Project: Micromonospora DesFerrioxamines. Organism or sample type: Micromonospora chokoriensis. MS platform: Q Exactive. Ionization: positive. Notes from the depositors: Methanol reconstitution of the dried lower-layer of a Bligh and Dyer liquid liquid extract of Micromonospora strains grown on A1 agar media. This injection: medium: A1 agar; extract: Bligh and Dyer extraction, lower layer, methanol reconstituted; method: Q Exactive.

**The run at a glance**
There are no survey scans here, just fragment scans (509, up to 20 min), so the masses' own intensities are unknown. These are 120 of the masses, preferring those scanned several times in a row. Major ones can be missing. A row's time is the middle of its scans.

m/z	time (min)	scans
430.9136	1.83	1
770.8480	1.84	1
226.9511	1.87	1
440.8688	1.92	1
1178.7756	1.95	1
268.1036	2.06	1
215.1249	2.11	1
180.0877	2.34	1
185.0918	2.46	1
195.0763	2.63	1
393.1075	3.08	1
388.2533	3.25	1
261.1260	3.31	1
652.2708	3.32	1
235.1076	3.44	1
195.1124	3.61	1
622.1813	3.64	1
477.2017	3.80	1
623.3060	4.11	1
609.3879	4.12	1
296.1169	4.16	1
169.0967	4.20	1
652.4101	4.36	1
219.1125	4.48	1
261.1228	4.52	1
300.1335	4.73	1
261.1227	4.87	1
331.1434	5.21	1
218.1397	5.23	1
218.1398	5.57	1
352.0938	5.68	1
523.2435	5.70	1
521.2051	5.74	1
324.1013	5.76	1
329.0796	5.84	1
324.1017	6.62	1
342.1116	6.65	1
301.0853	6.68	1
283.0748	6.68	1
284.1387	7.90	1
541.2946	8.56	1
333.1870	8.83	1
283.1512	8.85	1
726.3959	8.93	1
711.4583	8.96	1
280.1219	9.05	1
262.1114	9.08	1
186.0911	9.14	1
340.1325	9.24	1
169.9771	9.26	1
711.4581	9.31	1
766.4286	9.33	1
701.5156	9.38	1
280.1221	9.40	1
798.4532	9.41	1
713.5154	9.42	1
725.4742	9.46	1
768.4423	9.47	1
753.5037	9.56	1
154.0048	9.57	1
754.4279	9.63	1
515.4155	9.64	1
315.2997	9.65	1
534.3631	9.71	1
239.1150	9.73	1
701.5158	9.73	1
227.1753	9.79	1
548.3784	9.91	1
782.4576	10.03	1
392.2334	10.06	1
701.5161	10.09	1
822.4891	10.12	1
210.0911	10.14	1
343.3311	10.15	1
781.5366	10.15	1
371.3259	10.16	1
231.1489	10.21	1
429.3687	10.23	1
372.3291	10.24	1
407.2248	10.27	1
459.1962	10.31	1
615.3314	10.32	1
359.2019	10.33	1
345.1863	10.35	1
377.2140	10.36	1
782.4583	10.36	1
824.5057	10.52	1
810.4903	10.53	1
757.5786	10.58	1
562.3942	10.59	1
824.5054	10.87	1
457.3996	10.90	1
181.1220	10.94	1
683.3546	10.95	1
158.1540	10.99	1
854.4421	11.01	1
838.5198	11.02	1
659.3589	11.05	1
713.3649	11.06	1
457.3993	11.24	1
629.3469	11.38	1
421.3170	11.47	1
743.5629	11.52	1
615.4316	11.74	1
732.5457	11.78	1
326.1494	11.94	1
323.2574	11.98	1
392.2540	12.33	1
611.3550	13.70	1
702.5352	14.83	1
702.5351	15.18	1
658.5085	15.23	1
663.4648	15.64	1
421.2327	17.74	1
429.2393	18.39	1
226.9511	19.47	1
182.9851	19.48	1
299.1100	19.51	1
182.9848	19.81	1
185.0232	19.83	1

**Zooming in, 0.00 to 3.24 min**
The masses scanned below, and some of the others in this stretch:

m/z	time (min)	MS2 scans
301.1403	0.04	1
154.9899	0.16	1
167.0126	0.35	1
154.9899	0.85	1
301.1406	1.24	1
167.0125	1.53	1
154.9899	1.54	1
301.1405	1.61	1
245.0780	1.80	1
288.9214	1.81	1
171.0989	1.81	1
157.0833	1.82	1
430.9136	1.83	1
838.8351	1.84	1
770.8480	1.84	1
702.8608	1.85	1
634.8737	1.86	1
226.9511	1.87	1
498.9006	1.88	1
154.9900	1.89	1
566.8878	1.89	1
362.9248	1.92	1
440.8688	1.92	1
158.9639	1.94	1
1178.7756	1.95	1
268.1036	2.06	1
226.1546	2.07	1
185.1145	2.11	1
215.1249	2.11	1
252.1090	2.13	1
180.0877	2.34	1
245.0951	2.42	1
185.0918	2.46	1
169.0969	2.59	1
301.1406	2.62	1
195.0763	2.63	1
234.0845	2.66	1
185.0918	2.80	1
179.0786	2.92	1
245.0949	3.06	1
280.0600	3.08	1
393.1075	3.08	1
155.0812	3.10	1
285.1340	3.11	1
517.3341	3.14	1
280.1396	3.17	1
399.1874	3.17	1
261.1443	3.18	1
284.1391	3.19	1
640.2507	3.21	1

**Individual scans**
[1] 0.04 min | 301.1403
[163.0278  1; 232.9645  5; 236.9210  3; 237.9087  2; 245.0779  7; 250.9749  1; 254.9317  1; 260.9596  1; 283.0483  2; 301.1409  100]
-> Ion formula probably C16H22NaO4+. This scan alone may not settle the call.

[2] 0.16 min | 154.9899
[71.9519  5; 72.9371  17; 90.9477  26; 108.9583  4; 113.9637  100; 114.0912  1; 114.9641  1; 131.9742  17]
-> Likely inorganic or metal-containing ion. Estimated probability 0.80.

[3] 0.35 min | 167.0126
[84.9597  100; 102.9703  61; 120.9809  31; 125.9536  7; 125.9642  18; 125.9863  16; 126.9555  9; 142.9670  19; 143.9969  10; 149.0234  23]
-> Likely inorganic or metal-containing ion. Estimated probability 0.80.

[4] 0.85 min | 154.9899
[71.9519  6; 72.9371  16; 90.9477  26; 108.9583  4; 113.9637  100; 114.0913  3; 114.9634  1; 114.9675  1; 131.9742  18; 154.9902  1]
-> Likely inorganic or metal-containing ion. Estimated probability 0.80.

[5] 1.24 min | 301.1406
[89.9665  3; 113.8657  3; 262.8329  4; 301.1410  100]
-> Ion formula probably C16H22NaO4+. This scan alone may not settle the call.

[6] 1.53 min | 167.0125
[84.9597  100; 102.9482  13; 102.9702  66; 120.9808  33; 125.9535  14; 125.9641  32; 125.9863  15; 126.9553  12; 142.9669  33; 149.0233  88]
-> Likely inorganic or metal-containing ion. Estimated probability 0.65.

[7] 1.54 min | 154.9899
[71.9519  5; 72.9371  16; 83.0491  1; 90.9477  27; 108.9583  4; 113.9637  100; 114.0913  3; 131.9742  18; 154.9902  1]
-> Likely inorganic or metal-containing ion. Estimated probability 0.80.

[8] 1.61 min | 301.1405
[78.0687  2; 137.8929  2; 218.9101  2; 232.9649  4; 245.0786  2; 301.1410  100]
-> Ion formula probably C16H22NaO4+.

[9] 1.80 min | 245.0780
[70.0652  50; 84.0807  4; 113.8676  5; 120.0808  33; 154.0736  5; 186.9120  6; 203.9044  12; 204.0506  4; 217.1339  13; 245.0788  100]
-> Small ions: 84.0807 C5H10N+, 70.0652 C4H8N+. Possible markers: 70.0652 (proline immonium).

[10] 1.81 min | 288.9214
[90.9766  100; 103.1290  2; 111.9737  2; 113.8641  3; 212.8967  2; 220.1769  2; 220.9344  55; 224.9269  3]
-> Likely inorganic or metal-containing ion. Estimated probability 0.65.

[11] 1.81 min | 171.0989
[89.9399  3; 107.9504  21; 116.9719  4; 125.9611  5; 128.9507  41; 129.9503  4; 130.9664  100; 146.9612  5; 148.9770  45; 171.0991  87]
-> Likely inorganic or metal-containing ion. Estimated probability 0.80.

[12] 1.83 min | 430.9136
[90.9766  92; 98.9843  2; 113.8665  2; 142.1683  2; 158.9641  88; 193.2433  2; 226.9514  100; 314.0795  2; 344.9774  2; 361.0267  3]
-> Likely salt cluster ion. Estimated probability 0.84.

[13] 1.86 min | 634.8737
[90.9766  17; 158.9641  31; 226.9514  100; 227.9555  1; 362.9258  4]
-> Likely salt cluster ion. Estimated probability 0.80.

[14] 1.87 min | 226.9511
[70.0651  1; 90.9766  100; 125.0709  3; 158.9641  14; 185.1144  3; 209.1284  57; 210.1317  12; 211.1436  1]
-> Likely salt cluster ion. Estimated probability 0.80.

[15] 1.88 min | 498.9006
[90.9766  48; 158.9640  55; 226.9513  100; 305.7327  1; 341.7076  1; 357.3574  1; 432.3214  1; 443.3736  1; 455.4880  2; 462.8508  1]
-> Likely salt cluster ion. Estimated probability 0.96.

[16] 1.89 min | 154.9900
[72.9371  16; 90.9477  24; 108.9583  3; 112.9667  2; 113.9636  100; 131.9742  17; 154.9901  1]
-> Likely inorganic or metal-containing ion. Estimated probability 0.80.

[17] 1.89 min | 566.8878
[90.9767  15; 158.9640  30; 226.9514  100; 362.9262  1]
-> Likely salt cluster ion. Estimated probability 0.80.

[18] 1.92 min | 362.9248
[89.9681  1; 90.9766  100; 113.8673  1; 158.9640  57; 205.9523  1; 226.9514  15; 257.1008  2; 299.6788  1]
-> Likely salt cluster ion. Estimated probability 0.94.

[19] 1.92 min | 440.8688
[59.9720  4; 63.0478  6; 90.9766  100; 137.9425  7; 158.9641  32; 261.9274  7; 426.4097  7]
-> Likely inorganic or metal-containing ion. Estimated probability 0.65.

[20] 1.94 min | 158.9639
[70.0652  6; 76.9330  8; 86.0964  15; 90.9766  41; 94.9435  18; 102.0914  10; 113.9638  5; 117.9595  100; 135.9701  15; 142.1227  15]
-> Likely salt cluster ion. Estimated probability 0.80.

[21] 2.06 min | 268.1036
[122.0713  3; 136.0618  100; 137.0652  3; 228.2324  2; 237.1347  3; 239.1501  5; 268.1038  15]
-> Ion C10H14N5O4+, likely [M+H]+ of C10H13N5O4; structure open. Estimated probability 0.87.
Structure candidates for C10H13N5O4 [M+H]+, most likely first:
  33% Adenosine, Nc1ncnc2c1ncn2C1OC(CO)C(O)C1O
  6% 2-(hydroxymethyl)-5-(2-imino-1H-purin-9-yl)oxolane-3,4-diol, N=c1nc2c(c[nH]1)ncn2C1OC(CO)C(O)C1O
  3% Nc1nncc2c1ncn2C1OC(CO)C(O)C1O
  3% 2-(6-aminopurin-9-yl)oxane-3,4,5-triol, Nc1ncnc2c1ncn2C1OCC(O)C(O)C1O
  55% something else
Peaks:
  m/z 268.1038 precursor
  m/z 136.0618 C5H6N5+

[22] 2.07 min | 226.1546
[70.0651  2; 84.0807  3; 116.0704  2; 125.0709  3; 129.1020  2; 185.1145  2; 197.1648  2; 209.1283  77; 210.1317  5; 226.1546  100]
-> Ion C11H20N3O2+, likely [M+H]+ of C11H19N3O2; structure open. Estimated probability 0.97.
Structure candidates for C11H19N3O2 [M+H]+, most likely first:
  40% NCCCCC1NC(=O)C2CCCN2C1=O
  60% something else
Peaks:
  m/z 226.1546 precursor
  m/z 209.1283 C11H17N2O2+ (loss of NH3)
  m/z 84.0807 C5H10N+

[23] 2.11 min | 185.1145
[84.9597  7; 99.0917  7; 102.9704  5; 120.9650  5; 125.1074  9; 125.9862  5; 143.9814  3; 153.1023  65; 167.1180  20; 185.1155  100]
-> Small ions: 153.1023 C8H13N2O+, 125.1074 C7H13N2+.

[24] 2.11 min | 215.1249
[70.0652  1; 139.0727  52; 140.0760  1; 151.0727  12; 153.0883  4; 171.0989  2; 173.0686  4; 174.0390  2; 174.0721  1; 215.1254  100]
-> Tentatively 2-N,4-N-bis(methoxymethyl)-1,3,5-triazine-2,4,6-triamine, COCNc1nc(N)nc(NCOC)n1 or a related isomer (C7H14N6O2, [M+H]+). Estimated probability 0.51.

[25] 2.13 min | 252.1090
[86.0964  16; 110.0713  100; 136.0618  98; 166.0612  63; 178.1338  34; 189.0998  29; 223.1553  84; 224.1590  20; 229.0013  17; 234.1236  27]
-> Tentatively Deoxyadenosine, Nc1ncnc2c1ncn2C1CC(O)C(CO)O1 (C10H13N5O3, [M+H]+). This scan alone may not settle the call. Estimated probability 0.51.
Structure candidates for C10H13N5O3 [M+H]+, most likely first:
  51% Deoxyadenosine, Nc1ncnc2c1ncn2C1CC(O)C(CO)O1
  5% 5'-deoxyadenosine, CC1OC(n2cnc3c(N)ncnc32)C(O)C1O
  44% something else
Peaks:
  m/z 166.0612 C7H8N3O2+ (loss of C3H6N2O)
  m/z 136.0618 C5H6N5+
  m/z 110.0713 C5H8N3+

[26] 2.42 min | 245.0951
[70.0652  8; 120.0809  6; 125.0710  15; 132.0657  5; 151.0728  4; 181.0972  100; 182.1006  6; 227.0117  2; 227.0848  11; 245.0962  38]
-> Ion C10H17N2O3S+, likely [M+H]+ of C10H16N2O3S; structure open. Estimated probability 0.97. Likely class: Carboxylic acids and derivatives.
Structure candidates for C10H16N2O3S [M+H]+, most likely first:
  36% Cyclo(L-Pro-OMet), C[S+]([O-])CCC1NC(=O)C2CCCN2C1=O
  64% something else
Peaks:
  m/z 245.0962 precursor
  m/z 227.0848 C10H15N2O2S+ (loss of H2O)
  m/z 181.0972 C9H13N2O2+ (loss of CH4OS)
  m/z 132.0657 C5H10NO3+
  m/z 125.0710 C6H9N2O+
  m/z 120.0809 C8H10N+
  m/z 70.0652 C4H8N+

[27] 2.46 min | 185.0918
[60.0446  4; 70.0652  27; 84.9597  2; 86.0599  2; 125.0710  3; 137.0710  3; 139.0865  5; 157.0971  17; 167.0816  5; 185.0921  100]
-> Ion C8H13N2O3+, likely [M+H]+ of C8H12N2O3; structure open. Estimated probability 0.71.
Structure candidates for C8H12N2O3 [M+H]+, most likely first:
  17% O=C1NC(CO)C(=O)N2CCCC12
  83% something else
Peaks:
  m/z 185.0921 precursor
  m/z 167.0816 C8H11N2O2+ (loss of H2O)
  m/z 157.0971 C7H13N2O2+ (loss of CO)
  m/z 139.0865 C7H11N2O+ (loss of CH2O2)
  m/z 137.0710 C7H9N2O+ (loss of CH4O2)
  m/z 125.0710 C6H9N2O+ (loss of C2H4O2)
  m/z 86.0599 C4H8NO+ (loss of C4H5NO2)
  m/z 70.0652 C4H8N+
  m/z 60.0446 C2H6NO+

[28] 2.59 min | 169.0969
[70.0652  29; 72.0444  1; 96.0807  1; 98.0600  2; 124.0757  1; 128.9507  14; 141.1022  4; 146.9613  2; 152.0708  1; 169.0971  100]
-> Tentatively Cyclo(-Ala-Pro), CC1N=C(O)C2CCCN2C1=O or a related isomer (C8H12N2O2, [M+H]+). Estimated probability 0.51.
Structure candidates for C8H12N2O2 [M+H]+, most likely first:
  47% Cyclo(-Ala-Pro), CC1N=C(O)C2CCCN2C1=O
  3% CC1C(=O)NC(=O)C2CCCN12
  50% something else
Peaks:
  m/z 169.0971 precursor
  m/z 141.1022 C7H13N2O+ (loss of CO)
  m/z 98.0600 C5H8NO+ (loss of C3H5NO)
  m/z 72.0444 C3H6NO+ (loss of C5H7NO)
  m/z 70.0652 C4H8N+ (loss of C4H5NO2)

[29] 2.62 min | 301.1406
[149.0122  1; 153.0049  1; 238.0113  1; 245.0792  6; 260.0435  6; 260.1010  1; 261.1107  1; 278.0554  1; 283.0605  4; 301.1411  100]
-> Precursor loses C4H8 to 245.0792.

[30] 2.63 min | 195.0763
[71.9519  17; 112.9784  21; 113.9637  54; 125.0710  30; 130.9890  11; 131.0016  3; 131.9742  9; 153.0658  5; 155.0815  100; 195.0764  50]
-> Ion formula probably C9H11N2O3+. Estimated probability 0.66.
Peaks:
  m/z 195.0764 precursor
  m/z 153.0658 C7H9N2O2+ (loss of C2H2O)
  m/z 125.0710 C6H9N2O+ (loss of C3H2O2)

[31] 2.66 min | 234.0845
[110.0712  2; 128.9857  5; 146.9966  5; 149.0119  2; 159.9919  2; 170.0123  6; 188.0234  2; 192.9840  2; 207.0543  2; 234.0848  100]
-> The ion is C9H13N3NaO3+. This ion alone may not settle the call.

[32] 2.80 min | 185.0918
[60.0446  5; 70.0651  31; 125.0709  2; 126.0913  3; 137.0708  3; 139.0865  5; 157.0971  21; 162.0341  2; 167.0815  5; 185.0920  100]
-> The ion is C8H13N2O3+. Estimated probability 1.00. Likely class: Carboxylic acids and derivatives.
Structure candidates for C8H12N2O3 [M+H]+, most likely first:
  47% O=C1NC(CO)C(=O)N2CCCC12
  53% something else
Peaks:
  m/z 185.0920 precursor
  m/z 167.0815 C8H11N2O2+ (loss of H2O)
  m/z 157.0971 C7H13N2O2+ (loss of CO)
  m/z 139.0865 C7H11N2O+ (loss of CH2O2)
  m/z 137.0708 C7H9N2O+ (loss of CH4O2)
  m/z 126.0913 C7H12NO+ (loss of CHNO2)
  m/z 125.0709 C6H9N2O+ (loss of C2H4O2)
  m/z 70.0651 C4H8N+
  m/z 60.0446 C2H6NO+

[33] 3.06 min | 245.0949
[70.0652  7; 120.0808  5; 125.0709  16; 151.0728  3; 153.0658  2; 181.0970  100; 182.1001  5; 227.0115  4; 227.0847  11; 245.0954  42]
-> Ion C10H17N2O3S+, likely [M+H]+ of C10H16N2O3S; structure open. Estimated probability 0.97. Likely class: Carboxylic acids and derivatives.
Structure candidates for C10H16N2O3S [M+H]+, most likely first:
  36% Cyclo(L-Pro-OMet), C[S+]([O-])CCC1NC(=O)C2CCCN2C1=O
  64% something else
Peaks:
  m/z 245.0954 precursor
  m/z 227.0847 C10H15N2O2S+ (loss of H2O)
  m/z 181.0970 C9H13N2O2+ (loss of CH4OS)
  m/z 125.0709 C6H9N2O+
  m/z 120.0808 C8H10N+
  m/z 70.0652 C4H8N+

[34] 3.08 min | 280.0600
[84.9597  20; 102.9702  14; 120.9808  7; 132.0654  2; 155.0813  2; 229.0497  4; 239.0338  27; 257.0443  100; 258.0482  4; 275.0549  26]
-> Probably not a sample metabolite as such: calcium adduct ion, CaC10H14N3O4+. Estimated probability 0.51.

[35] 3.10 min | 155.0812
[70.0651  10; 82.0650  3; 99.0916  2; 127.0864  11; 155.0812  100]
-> Tentatively Cyclo-prolylglycine, O=C1NCC(=O)N2CCCC12 or a related isomer (C7H10N2O2, [M+H]+). Estimated probability 0.66. Likely class: Carboxylic acids and derivatives.
Peaks:
  m/z 155.0812 precursor
  m/z 127.0864 C6H11N2O+ (loss of CO)
  m/z 99.0916 C5H11N2+ (loss of C2O2)
  m/z 82.0650 C5H8N+ (loss of C2H3NO2)
  m/z 70.0651 C4H8N+ (loss of C3H3NO2)

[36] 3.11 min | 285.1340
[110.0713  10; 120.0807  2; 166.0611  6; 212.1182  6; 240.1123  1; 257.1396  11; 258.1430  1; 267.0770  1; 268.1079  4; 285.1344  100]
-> Tentatively CYCLO(-HIS-PHE), O=C1NC(Cc2cnc[nH]2)C(=O)NC1Cc1ccccc1 or a related isomer (C15H16N4O2, [M+H]+). Estimated probability 0.64.
Peaks:
  m/z 285.1344 precursor
  m/z 268.1079 C15H14N3O2+ (loss of NH3)
  m/z 257.1396 C14H17N4O+ (loss of CO)
  m/z 240.1123 C14H14N3O+ (loss of CH3NO)
  m/z 212.1182 C13H14N3+ (loss of C2H3NO2)
  m/z 166.0611 C7H8N3O2+
  m/z 120.0807 C8H10N+
  m/z 110.0713 C5H8N3+

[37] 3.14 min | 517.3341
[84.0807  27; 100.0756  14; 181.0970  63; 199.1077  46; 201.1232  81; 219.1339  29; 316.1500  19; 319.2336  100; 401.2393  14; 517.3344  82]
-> Tentatively abloxime / IC202C, NCCCCCN(O)C(=O)CCC(=O)NCCCCCN(O)C(=O)CCC(=O)NCCCCC=NO or a related isomer (C23H44N6O7, [M+H]+). Estimated probability 0.64.
Structure candidates for C23H44N6O7 [M+H]+, most likely first:
  21% abloxime / IC202C, NCCCCCN(O)C(=O)CCC(=O)NCCCCCN(O)C(=O)CCC(=O)NCCCCC=NO
  79% something else
Peaks:
  m/z 517.3344 precursor
  m/z 401.2393 C18H33N4O6+
  m/z 319.2336 C14H31N4O4+
  m/z 316.1500 C13H22N3O6+
  m/z 219.1339 C9H19N2O4+
  m/z 201.1232 C9H17N2O3+
  m/z 199.1077 C9H15N2O3+
  m/z 181.0970 C9H13N2O2+
  m/z 100.0756 C5H10NO+
  m/z 84.0807 C5H10N+

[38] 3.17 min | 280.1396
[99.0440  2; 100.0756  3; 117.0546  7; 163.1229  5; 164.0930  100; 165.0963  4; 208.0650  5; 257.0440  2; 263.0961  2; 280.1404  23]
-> Tentatively N6-Ethyl-deoxyadenosine, CCNc1ncnc2c1ncn2C1CC(O)C(CO)O1 (C12H17N5O3, [M+H]+). Estimated probability 0.51. Likely class: Purine nucleosides.
Structure candidates for C12H17N5O3 [M+H]+, most likely first:
  51% N6-Ethyl-deoxyadenosine, CCNc1ncnc2c1ncn2C1CC(O)C(CO)O1
  49% something else
Peaks:
  m/z 280.1404 precursor
  m/z 164.0930 C7H10N5+
  m/z 163.1229 C10H15N2+
  m/z 117.0546 C5H9O3+

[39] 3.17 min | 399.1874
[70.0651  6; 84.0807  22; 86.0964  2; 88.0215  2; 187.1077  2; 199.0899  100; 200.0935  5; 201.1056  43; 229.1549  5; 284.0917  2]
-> Small ions: 84.0807 C5H10N+, 70.0651 C4H8N+. Possible markers: 84.0807 (lysine or pipecolate immonium).

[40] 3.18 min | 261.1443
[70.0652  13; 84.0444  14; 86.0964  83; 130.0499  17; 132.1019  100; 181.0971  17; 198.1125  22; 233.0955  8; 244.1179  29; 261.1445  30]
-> Tentatively 2-[[(4S)-4-amino-4-carboxybutanoyl]amino]hexanoic acid, CCCCC(NC(=O)CCC(N)C(=O)O)C(=O)O or a related isomer (C11H20N2O5, [M+H]+). Estimated probability 0.51.
Peaks:
  m/z 261.1445 precursor
  m/z 244.1179 C11H18NO5+ (loss of NH3)
  m/z 198.1125 C10H16NO3+ (loss of CH5NO2)
  m/z 181.0971 C9H13N2O2+
  m/z 132.1019 C6H14NO2+
  m/z 130.0499 C5H8NO3+
  m/z 86.0964 C5H12N+
  m/z 84.0444 C4H6NO+
  m/z 70.0652 C4H8N+

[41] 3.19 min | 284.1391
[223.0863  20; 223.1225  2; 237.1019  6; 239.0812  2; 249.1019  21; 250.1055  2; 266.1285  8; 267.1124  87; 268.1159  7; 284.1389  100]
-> Ion C16H18N3O2+, likely [M+H]+ of C16H17N3O2; structure open. Estimated probability 0.90.
Peaks:
  m/z 284.1389 precursor
  m/z 267.1124 C16H15N2O2+ (loss of NH3)
  m/z 266.1285 C16H16N3O+ (loss of H2O)
  m/z 249.1019 C16H13N2O+ (loss of H2O + NH3)
  m/z 237.1019 C15H13N2O+ (loss of CH5NO)
  m/z 223.0863 C14H11N2O+ (loss of C2H7NO)

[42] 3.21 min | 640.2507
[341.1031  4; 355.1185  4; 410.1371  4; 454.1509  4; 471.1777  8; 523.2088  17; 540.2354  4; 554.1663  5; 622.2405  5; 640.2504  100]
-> Precursor loses H2O to 622.2405. Formula candidates: C32H38N3O11+, score 0.19.

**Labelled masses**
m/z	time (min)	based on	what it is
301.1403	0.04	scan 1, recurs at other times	tentatively C16H22NaO4+ (perhaps background, or a peak's tail)
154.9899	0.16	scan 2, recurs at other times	probably an inorganic or metal-containing ion (perhaps background, or a peak's tail)
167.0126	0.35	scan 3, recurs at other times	probably an inorganic or metal-containing ion (perhaps background, or a peak's tail)
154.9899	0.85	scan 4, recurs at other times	probably an inorganic or metal-containing ion (perhaps background, or a peak's tail)
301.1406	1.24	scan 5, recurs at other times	tentatively C16H22NaO4+ (perhaps background, or a peak's tail)
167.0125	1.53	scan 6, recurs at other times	probably an inorganic or metal-containing ion (perhaps background, or a peak's tail)
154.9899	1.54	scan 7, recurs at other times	probably an inorganic or metal-containing ion (perhaps background, or a peak's tail)
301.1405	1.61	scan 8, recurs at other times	tentatively C16H22NaO4+ (perhaps background, or a peak's tail)
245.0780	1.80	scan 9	not assigned
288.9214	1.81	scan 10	probably an inorganic or metal-containing ion
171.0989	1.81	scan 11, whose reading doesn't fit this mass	not assigned
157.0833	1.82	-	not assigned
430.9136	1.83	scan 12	probably a salt cluster ion
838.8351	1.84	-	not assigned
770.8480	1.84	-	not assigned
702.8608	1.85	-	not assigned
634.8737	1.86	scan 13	probably a salt cluster ion
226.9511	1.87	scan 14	probably a salt cluster ion
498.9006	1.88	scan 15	probably a salt cluster ion
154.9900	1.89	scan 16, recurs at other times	probably an inorganic or metal-containing ion (perhaps background, or a peak's tail)
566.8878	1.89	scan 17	probably a salt cluster ion
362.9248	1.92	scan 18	probably a salt cluster ion
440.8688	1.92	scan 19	probably an inorganic or metal-containing ion
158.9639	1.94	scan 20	probably a salt cluster ion
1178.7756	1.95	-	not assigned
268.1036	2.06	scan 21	probably C10H13N5O4 [M+H]+
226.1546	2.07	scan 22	probably C11H19N3O2 [M+H]+
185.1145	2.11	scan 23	not assigned
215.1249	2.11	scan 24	tentatively 2-N,4-N-bis(methoxymethyl)-1,3,5-triazine-2,4,6-triamine or an isomer, C7H14N6O2 [M+H]+, usually a lab contaminant
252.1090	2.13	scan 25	tentatively Deoxyadenosine, C10H13N5O3 [M+H]+
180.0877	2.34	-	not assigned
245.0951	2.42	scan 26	probably C10H16N2O3S [M+H]+
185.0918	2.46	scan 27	probably C8H12N2O3 [M+H]+
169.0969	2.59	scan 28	tentatively Cyclo(-Ala-Pro) or an isomer, C8H12N2O2 [M+H]+
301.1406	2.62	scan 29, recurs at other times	not assigned (perhaps background, or a peak's tail)
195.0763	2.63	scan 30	tentatively C9H11N2O3+
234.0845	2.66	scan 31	probably C9H13N3NaO3+
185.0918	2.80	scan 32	C8H13N2O3+
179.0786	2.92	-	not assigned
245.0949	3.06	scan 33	probably C10H16N2O3S [M+H]+
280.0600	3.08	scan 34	probably a calcium adduct ion
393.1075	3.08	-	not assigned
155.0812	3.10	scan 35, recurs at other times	tentatively Cyclo-prolylglycine or an isomer, C7H10N2O2 [M+H]+ (perhaps background, or a peak's tail)
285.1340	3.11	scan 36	tentatively CYCLO(-HIS-PHE) or an isomer, C15H16N4O2 [M+H]+
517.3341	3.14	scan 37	tentatively abloxime / IC202C or an isomer, C23H44N6O7 [M+H]+
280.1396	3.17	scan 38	tentatively N6-Ethyl-deoxyadenosine, C12H17N5O3 [M+H]+
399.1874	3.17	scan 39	not assigned
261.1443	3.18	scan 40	tentatively 2-[[(4S)-4-amino-4-carboxybutanoyl]amino]hexanoic acid or an isomer, C11H20N2O5 [M+H]+
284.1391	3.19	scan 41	probably C16H17N3O2 [M+H]+
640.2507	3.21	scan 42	not assigned